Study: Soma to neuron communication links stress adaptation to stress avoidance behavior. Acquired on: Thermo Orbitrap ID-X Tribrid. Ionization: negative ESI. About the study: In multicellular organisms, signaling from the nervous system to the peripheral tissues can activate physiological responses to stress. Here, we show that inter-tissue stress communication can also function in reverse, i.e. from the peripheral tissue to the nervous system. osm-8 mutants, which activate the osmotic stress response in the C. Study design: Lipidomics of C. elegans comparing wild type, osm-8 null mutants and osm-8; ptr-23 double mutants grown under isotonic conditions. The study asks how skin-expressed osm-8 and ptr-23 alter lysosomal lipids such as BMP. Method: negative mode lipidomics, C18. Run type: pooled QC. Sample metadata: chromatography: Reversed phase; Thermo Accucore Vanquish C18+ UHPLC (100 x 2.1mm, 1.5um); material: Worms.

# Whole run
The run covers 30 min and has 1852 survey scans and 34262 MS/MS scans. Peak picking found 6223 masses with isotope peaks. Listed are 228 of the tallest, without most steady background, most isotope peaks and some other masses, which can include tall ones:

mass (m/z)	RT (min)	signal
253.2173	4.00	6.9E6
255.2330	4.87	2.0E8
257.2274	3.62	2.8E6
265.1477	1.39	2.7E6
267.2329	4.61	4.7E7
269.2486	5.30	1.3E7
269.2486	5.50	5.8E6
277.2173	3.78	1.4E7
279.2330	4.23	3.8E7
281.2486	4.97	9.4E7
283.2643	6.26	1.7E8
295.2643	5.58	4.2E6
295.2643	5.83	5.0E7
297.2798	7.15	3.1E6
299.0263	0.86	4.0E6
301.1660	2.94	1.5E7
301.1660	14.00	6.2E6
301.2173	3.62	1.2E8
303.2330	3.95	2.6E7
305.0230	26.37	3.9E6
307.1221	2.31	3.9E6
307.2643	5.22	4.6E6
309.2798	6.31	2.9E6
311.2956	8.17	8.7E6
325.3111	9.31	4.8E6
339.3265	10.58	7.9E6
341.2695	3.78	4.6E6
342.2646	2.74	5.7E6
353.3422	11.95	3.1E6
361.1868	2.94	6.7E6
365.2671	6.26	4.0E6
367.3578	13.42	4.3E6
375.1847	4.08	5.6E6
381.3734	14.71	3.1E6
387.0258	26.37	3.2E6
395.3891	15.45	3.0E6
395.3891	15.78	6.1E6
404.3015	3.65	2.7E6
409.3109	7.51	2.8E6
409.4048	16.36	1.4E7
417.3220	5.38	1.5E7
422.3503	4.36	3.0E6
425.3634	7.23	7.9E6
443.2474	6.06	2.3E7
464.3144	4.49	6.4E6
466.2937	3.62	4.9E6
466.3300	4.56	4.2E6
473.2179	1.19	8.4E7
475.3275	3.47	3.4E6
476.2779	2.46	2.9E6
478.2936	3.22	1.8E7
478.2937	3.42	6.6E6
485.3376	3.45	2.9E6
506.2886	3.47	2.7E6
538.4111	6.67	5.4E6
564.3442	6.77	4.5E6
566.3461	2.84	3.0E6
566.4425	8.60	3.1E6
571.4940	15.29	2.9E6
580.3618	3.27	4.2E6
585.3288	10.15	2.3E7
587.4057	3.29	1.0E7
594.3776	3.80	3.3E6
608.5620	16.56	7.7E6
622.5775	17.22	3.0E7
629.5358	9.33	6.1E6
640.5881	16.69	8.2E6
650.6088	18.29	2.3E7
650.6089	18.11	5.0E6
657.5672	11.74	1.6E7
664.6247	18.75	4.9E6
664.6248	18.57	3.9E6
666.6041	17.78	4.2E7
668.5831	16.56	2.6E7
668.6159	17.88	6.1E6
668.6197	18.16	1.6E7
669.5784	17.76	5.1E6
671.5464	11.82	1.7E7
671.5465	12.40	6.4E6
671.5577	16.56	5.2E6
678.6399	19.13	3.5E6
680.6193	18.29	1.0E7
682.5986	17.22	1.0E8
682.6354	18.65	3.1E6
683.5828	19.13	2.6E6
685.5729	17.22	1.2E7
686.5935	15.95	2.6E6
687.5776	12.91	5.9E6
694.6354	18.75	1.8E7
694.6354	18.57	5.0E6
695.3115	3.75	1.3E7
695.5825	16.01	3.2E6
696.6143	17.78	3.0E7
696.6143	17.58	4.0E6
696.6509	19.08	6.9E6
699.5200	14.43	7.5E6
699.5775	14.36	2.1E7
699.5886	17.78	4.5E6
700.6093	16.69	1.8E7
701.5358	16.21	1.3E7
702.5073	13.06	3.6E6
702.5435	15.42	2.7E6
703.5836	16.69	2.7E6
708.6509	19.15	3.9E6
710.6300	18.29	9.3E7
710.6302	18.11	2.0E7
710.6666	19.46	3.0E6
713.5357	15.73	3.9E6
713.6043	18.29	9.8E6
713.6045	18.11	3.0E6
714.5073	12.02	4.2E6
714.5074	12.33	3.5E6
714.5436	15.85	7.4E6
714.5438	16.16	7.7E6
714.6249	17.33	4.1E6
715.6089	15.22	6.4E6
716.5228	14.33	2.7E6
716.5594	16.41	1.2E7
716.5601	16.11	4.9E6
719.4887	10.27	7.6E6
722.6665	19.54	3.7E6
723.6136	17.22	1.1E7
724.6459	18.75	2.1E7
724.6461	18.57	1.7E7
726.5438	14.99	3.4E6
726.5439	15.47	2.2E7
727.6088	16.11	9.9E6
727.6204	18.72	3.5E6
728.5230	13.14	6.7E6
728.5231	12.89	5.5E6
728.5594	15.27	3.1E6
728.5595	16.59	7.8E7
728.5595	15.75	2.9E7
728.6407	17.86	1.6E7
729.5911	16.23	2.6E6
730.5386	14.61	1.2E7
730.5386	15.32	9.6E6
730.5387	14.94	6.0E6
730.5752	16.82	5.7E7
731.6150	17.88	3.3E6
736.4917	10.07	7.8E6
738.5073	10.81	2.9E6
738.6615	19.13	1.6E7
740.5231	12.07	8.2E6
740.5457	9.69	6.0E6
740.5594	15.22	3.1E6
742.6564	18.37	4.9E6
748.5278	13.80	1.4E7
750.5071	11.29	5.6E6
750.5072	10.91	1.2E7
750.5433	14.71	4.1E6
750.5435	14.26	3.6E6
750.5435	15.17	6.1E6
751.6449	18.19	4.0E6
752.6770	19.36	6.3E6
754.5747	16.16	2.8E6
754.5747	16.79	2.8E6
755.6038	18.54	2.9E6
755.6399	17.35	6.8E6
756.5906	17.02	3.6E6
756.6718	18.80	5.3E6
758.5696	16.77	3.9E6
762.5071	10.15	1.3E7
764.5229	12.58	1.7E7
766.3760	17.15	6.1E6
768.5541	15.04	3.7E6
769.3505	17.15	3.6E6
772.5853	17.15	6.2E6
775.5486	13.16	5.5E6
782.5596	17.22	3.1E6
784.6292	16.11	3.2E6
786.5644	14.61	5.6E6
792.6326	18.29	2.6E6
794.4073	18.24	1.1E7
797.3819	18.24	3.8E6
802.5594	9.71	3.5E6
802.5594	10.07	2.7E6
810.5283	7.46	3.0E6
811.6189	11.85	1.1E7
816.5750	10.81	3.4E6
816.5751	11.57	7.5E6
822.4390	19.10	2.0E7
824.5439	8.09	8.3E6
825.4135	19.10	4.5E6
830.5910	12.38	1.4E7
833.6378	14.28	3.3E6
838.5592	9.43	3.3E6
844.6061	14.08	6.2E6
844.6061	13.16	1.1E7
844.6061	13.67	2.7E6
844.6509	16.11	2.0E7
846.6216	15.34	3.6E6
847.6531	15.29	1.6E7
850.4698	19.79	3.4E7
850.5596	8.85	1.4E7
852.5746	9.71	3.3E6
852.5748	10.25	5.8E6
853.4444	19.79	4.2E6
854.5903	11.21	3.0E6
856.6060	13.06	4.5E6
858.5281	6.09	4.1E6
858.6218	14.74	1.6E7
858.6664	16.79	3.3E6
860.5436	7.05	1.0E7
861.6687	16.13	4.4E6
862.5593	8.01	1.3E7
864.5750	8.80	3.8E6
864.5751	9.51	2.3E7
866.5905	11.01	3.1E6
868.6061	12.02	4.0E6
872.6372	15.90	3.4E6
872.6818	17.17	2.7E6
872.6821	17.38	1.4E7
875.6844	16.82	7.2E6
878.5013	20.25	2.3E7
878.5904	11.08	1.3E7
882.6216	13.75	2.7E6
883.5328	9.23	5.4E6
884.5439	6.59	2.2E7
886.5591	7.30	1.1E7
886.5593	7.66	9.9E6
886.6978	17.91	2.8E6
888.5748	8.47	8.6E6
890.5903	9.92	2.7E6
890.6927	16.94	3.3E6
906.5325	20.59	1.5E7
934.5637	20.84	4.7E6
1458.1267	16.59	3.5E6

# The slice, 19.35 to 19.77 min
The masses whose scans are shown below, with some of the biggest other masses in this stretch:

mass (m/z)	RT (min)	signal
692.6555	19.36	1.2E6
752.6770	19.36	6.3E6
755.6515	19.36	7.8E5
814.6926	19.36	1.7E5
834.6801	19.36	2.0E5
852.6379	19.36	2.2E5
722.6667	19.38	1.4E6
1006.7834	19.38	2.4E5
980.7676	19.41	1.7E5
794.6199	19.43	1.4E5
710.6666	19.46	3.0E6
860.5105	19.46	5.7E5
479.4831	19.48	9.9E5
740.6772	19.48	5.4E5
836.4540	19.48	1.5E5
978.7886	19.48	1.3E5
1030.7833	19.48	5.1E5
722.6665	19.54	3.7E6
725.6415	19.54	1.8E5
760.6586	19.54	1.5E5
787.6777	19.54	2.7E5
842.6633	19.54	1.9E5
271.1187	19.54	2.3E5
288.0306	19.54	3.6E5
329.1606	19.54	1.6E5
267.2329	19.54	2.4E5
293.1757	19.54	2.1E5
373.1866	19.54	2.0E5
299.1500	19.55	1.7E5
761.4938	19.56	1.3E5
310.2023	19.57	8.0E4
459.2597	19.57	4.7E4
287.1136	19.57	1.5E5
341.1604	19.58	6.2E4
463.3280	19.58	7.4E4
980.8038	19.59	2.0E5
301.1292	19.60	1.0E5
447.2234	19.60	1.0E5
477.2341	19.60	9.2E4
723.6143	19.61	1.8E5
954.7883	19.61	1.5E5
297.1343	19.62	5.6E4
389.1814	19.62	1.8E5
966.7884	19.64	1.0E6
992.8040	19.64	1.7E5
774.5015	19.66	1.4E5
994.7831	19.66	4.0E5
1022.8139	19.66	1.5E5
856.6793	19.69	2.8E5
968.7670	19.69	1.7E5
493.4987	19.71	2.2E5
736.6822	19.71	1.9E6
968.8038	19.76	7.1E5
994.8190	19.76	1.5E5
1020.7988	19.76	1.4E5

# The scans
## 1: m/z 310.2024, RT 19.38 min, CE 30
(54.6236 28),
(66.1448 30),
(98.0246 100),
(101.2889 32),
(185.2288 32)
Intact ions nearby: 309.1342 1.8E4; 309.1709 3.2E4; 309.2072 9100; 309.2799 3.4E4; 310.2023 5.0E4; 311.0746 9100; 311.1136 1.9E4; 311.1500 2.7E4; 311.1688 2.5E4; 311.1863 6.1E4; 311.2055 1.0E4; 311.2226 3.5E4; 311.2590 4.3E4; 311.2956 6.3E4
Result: Tentative composition C17H28NO4-. This scan alone may not settle the call. Much of the strong signal is not assigned to this ion.

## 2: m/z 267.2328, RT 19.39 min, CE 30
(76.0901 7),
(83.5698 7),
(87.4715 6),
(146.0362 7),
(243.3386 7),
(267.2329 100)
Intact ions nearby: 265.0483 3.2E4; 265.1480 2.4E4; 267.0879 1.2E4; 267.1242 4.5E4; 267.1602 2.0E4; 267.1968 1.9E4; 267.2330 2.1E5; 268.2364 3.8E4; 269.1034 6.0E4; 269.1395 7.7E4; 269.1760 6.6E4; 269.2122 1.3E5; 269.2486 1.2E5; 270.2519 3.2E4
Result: Tentative composition C17H31O2-. May be an in-source fragment.

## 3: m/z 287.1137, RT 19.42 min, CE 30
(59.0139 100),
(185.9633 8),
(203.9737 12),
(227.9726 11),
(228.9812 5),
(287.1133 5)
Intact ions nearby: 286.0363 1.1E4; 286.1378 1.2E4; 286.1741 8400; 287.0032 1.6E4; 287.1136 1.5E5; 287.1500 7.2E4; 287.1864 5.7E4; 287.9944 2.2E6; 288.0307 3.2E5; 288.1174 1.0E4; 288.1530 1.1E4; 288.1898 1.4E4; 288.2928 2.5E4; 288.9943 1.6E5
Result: Tentative composition C13H19O7-.
Peak formulas, by exact mass:
  287.1133 C13H19O7- (precursor)
  59.0139 C2H3O2-

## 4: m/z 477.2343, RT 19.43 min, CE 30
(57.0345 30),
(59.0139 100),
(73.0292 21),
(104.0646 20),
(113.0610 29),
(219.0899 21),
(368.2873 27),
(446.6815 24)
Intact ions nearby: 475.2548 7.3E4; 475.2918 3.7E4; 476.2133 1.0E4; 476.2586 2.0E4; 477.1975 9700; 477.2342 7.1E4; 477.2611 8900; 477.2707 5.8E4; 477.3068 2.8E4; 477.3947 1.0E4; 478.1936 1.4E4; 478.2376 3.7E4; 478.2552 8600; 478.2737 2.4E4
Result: Tentative composition C22H37O11-. This scan alone may not settle the call. The spectrum may be mixed.
Peak formulas, by exact mass:
  113.0610 C6H9O2-
  73.0292 C3H5O2-
  59.0139 C2H3O2-
  57.0345 C3H5O-

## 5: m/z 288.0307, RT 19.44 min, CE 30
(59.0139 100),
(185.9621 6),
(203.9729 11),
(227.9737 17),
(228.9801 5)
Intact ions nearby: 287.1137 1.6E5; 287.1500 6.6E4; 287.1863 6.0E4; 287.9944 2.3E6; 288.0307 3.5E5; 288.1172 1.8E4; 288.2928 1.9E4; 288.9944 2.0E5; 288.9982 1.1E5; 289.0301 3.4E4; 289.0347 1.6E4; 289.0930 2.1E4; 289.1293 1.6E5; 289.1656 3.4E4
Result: Candidate ion formulas, none certain: C7H15NO7PS- 0.11. The spectrum may be mixed.

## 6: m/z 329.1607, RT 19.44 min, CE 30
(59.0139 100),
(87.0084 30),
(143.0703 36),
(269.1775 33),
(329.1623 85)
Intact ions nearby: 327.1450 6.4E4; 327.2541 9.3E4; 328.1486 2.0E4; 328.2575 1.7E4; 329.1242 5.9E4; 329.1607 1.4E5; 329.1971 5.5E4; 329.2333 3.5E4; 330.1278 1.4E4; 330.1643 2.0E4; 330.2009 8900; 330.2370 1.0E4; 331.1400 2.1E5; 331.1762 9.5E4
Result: Tentative composition C16H25O7-. This scan alone may not settle the call. The spectrum may be mixed.
Peak formulas, by exact mass:
  329.1623 C16H25O7- (precursor)
  87.0084 C3H3O3-
  59.0139 C2H3O2-

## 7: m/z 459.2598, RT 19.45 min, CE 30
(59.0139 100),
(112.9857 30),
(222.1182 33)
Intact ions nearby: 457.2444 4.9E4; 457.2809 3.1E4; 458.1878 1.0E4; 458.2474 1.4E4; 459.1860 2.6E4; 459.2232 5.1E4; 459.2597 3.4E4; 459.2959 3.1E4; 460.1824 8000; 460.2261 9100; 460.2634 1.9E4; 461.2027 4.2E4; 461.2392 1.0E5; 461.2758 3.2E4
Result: Tentative composition C23H39O9-. This scan alone may not settle the call. The spectrum may be mixed.
Peak formulas, by exact mass:
  59.0139 C2H3O2-

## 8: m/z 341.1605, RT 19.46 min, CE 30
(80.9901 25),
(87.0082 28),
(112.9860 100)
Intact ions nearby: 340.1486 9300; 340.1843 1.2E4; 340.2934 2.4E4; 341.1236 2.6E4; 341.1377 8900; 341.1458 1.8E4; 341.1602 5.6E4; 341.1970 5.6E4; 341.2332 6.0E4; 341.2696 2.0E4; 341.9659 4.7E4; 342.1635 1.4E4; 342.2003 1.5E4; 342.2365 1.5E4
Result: Tentative composition C17H25O7-. Another ion of the same compound would help confirm this. Much of the strong signal is not assigned to this ion. The spectrum may be mixed.

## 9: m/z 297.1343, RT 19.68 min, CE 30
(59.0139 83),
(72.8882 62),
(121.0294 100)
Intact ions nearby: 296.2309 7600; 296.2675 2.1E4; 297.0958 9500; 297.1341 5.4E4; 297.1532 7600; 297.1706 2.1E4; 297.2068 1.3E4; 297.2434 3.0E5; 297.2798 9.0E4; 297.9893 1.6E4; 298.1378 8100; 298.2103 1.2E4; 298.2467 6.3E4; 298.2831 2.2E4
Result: Tentative composition C15H21O6-. The spectrum may be mixed.
Peak formulas, by exact mass:
  121.0294 C7H5O2-
  59.0139 C2H3O2-

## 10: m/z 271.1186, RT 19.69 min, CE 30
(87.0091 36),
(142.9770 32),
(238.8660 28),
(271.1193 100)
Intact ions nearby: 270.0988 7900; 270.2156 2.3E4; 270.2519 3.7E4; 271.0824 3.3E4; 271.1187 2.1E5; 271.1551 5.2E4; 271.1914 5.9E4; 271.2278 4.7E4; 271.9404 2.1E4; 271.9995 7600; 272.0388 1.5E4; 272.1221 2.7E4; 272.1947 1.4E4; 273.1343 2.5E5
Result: Ion formula C13H19O6-; adduct and structure open. This scan alone may not settle the call.

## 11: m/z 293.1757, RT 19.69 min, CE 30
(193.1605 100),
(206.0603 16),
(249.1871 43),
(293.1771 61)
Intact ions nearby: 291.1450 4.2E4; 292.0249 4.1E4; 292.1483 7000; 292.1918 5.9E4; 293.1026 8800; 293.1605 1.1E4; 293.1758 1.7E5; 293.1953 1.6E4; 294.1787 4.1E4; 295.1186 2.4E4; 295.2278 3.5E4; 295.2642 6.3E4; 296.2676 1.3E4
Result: Likely formula C17H26O4 ([M-H]-, ion C17H25O4-).
Peak formulas, by exact mass:
  293.1771 C17H25O4- (precursor)
  193.1605 C13H21O-

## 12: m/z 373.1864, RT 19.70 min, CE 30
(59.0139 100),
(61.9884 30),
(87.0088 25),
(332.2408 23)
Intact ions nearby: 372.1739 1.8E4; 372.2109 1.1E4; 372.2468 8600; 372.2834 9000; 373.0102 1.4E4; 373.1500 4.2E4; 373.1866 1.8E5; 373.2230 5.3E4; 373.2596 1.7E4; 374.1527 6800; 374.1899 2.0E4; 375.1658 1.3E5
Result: Tentative composition C18H29O8-.
Peak formulas, by exact mass:
  87.0088 C3H3O3-
  59.0139 C2H3O2-

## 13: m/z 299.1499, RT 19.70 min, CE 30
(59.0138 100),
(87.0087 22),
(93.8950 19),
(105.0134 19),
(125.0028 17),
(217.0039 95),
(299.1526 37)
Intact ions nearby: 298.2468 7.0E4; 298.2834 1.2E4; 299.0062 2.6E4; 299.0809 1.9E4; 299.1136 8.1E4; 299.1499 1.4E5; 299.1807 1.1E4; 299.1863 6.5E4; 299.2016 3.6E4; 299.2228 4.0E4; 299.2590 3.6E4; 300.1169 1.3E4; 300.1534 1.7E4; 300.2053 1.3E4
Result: Tentative composition C15H23O6-. This scan alone may not settle the call. The spectrum may be mixed.

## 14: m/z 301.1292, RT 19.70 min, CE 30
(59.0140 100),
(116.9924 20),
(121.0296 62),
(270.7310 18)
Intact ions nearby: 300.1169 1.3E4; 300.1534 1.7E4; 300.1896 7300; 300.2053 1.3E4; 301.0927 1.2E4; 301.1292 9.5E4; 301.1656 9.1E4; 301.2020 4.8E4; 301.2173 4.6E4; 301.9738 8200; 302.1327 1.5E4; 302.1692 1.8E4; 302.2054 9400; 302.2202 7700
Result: Tentative composition C14H21O7-. The spectrum may be mixed.
Peak formulas, by exact mass:
  121.0296 C7H5O2-
  59.0140 C2H3O2-

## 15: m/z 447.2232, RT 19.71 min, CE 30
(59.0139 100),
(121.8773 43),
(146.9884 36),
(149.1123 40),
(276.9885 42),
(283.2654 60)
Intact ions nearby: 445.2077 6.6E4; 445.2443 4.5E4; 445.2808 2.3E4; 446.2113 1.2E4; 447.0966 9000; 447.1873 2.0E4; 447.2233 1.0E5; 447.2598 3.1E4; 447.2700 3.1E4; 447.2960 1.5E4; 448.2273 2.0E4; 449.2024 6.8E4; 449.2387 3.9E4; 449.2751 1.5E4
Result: Tentative composition C21H35O10-. Much of the strong signal is not assigned to this ion. The spectrum may be mixed.

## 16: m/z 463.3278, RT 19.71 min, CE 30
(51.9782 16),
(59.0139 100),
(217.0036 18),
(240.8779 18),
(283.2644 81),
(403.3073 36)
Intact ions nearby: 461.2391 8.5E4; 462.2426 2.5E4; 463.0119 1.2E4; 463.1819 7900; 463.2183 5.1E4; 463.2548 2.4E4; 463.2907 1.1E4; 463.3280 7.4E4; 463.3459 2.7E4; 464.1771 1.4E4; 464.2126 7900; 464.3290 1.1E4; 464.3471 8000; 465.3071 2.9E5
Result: Ion formula C24H47O8-; adduct and structure open. Another ion of the same compound would help confirm this.
Peak formulas, by exact mass:
  403.3073 C22H43O6- (C2H4O2 lost)
  283.2644 C18H35O2-
  59.0139 C2H3O2-

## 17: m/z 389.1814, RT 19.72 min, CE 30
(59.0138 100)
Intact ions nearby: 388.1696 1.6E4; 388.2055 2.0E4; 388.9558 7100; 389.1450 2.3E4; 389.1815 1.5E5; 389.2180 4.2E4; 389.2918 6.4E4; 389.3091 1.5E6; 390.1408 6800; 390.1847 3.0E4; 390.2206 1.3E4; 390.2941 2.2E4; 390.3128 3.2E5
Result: Tentative composition C18H29O9-. The spectrum may be mixed.
Peak formulas, by exact mass:
  59.0138 C2H3O2-

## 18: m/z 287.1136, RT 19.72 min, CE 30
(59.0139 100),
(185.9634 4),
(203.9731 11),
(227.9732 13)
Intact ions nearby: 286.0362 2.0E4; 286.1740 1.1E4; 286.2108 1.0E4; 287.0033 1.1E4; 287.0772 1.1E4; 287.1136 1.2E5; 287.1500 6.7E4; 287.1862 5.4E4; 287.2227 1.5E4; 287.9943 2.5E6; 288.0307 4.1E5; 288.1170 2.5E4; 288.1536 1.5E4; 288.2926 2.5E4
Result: Tentative composition C13H19O7-. The spectrum may be mixed.
Peak formulas, by exact mass:
  59.0139 C2H3O2-

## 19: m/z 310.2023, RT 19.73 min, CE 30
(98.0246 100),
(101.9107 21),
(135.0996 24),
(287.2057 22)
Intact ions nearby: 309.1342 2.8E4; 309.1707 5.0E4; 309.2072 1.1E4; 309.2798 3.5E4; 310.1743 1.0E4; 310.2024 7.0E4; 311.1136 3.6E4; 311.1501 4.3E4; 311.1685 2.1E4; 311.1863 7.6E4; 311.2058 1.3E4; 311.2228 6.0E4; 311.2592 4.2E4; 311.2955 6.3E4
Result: Tentative composition C17H28NO4-.
Peak formulas, by exact mass:
  98.0246 C4H4NO2-

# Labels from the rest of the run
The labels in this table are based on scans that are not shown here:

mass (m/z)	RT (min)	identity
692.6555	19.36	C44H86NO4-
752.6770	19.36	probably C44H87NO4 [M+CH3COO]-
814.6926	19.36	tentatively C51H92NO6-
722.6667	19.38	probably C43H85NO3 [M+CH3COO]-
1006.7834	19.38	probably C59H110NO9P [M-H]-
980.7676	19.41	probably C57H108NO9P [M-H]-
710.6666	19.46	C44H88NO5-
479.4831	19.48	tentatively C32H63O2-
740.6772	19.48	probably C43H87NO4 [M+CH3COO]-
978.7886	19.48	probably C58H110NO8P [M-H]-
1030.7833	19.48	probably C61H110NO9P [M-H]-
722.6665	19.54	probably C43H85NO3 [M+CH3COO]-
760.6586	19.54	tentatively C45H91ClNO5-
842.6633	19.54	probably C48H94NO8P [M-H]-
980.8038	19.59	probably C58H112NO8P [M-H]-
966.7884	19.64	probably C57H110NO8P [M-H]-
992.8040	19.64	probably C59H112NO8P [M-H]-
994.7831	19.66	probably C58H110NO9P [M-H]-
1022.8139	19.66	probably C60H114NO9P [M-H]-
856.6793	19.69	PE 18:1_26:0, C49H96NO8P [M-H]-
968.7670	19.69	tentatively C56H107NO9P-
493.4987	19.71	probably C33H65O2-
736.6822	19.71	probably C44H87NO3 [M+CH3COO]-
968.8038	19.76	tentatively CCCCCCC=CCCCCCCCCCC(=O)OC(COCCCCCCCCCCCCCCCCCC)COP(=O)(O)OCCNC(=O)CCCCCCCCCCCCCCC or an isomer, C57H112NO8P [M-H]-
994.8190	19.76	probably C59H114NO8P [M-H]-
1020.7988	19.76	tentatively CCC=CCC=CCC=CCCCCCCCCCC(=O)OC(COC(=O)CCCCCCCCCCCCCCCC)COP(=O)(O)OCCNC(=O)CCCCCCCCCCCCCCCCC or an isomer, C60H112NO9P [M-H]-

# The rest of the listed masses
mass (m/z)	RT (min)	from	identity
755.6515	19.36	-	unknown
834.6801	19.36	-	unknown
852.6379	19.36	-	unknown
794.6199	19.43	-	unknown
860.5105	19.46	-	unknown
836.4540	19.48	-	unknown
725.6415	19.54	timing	probably [M+NO3]- of the molecule that gives 722.6665 (C43H85NO3)
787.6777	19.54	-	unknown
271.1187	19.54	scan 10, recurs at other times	probably C13H19O6- (perhaps background, or a peak's tail)
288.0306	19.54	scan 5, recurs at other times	unknown (perhaps background, or a peak's tail)
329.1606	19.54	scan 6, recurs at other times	tentatively C16H25O7- (the spectrum may be mixed) (perhaps background, or a peak's tail)
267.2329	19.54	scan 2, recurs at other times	tentatively C17H31O2- (perhaps background, or a peak's tail)
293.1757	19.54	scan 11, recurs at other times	probably C17H26O4 [M-H]- (perhaps background, or a peak's tail)
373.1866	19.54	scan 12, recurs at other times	tentatively C18H29O8- (perhaps background, or a peak's tail)
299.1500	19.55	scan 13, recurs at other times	tentatively C15H23O6- (the spectrum may be mixed) (perhaps background, or a peak's tail)
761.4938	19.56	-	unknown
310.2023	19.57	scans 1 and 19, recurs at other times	tentatively C17H28NO4- (the spectrum may be mixed) (perhaps background, or a peak's tail)
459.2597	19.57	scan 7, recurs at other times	tentatively C23H39O9- (the spectrum may be mixed) (perhaps background, or a peak's tail)
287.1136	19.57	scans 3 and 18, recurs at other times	tentatively C13H19O7- (perhaps background, or a peak's tail)
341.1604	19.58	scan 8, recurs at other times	tentatively C17H25O7- (the spectrum may be mixed) (perhaps background, or a peak's tail)
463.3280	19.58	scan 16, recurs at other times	probably C24H47O8- (perhaps background, or a peak's tail)
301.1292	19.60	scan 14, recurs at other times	tentatively C14H21O7- (the spectrum may be mixed) (perhaps background, or a peak's tail)
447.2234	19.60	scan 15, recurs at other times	tentatively C21H35O10- (the spectrum may be mixed) (perhaps background, or a peak's tail)
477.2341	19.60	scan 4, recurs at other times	tentatively C22H37O11- (the spectrum may be mixed) (perhaps background, or a peak's tail)
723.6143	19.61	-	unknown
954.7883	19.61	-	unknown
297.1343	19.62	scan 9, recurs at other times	tentatively C15H21O6- (the spectrum may be mixed) (perhaps background, or a peak's tail)
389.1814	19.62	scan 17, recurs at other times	tentatively C18H29O9- (the spectrum may be mixed) (perhaps background, or a peak's tail)
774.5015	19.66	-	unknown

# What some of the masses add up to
- At 19.54 min, 2 masses probably come from one molecule, C43H85NO3: 722.6665 [M+CH3COO]- and 725.6415 [M+NO3]-.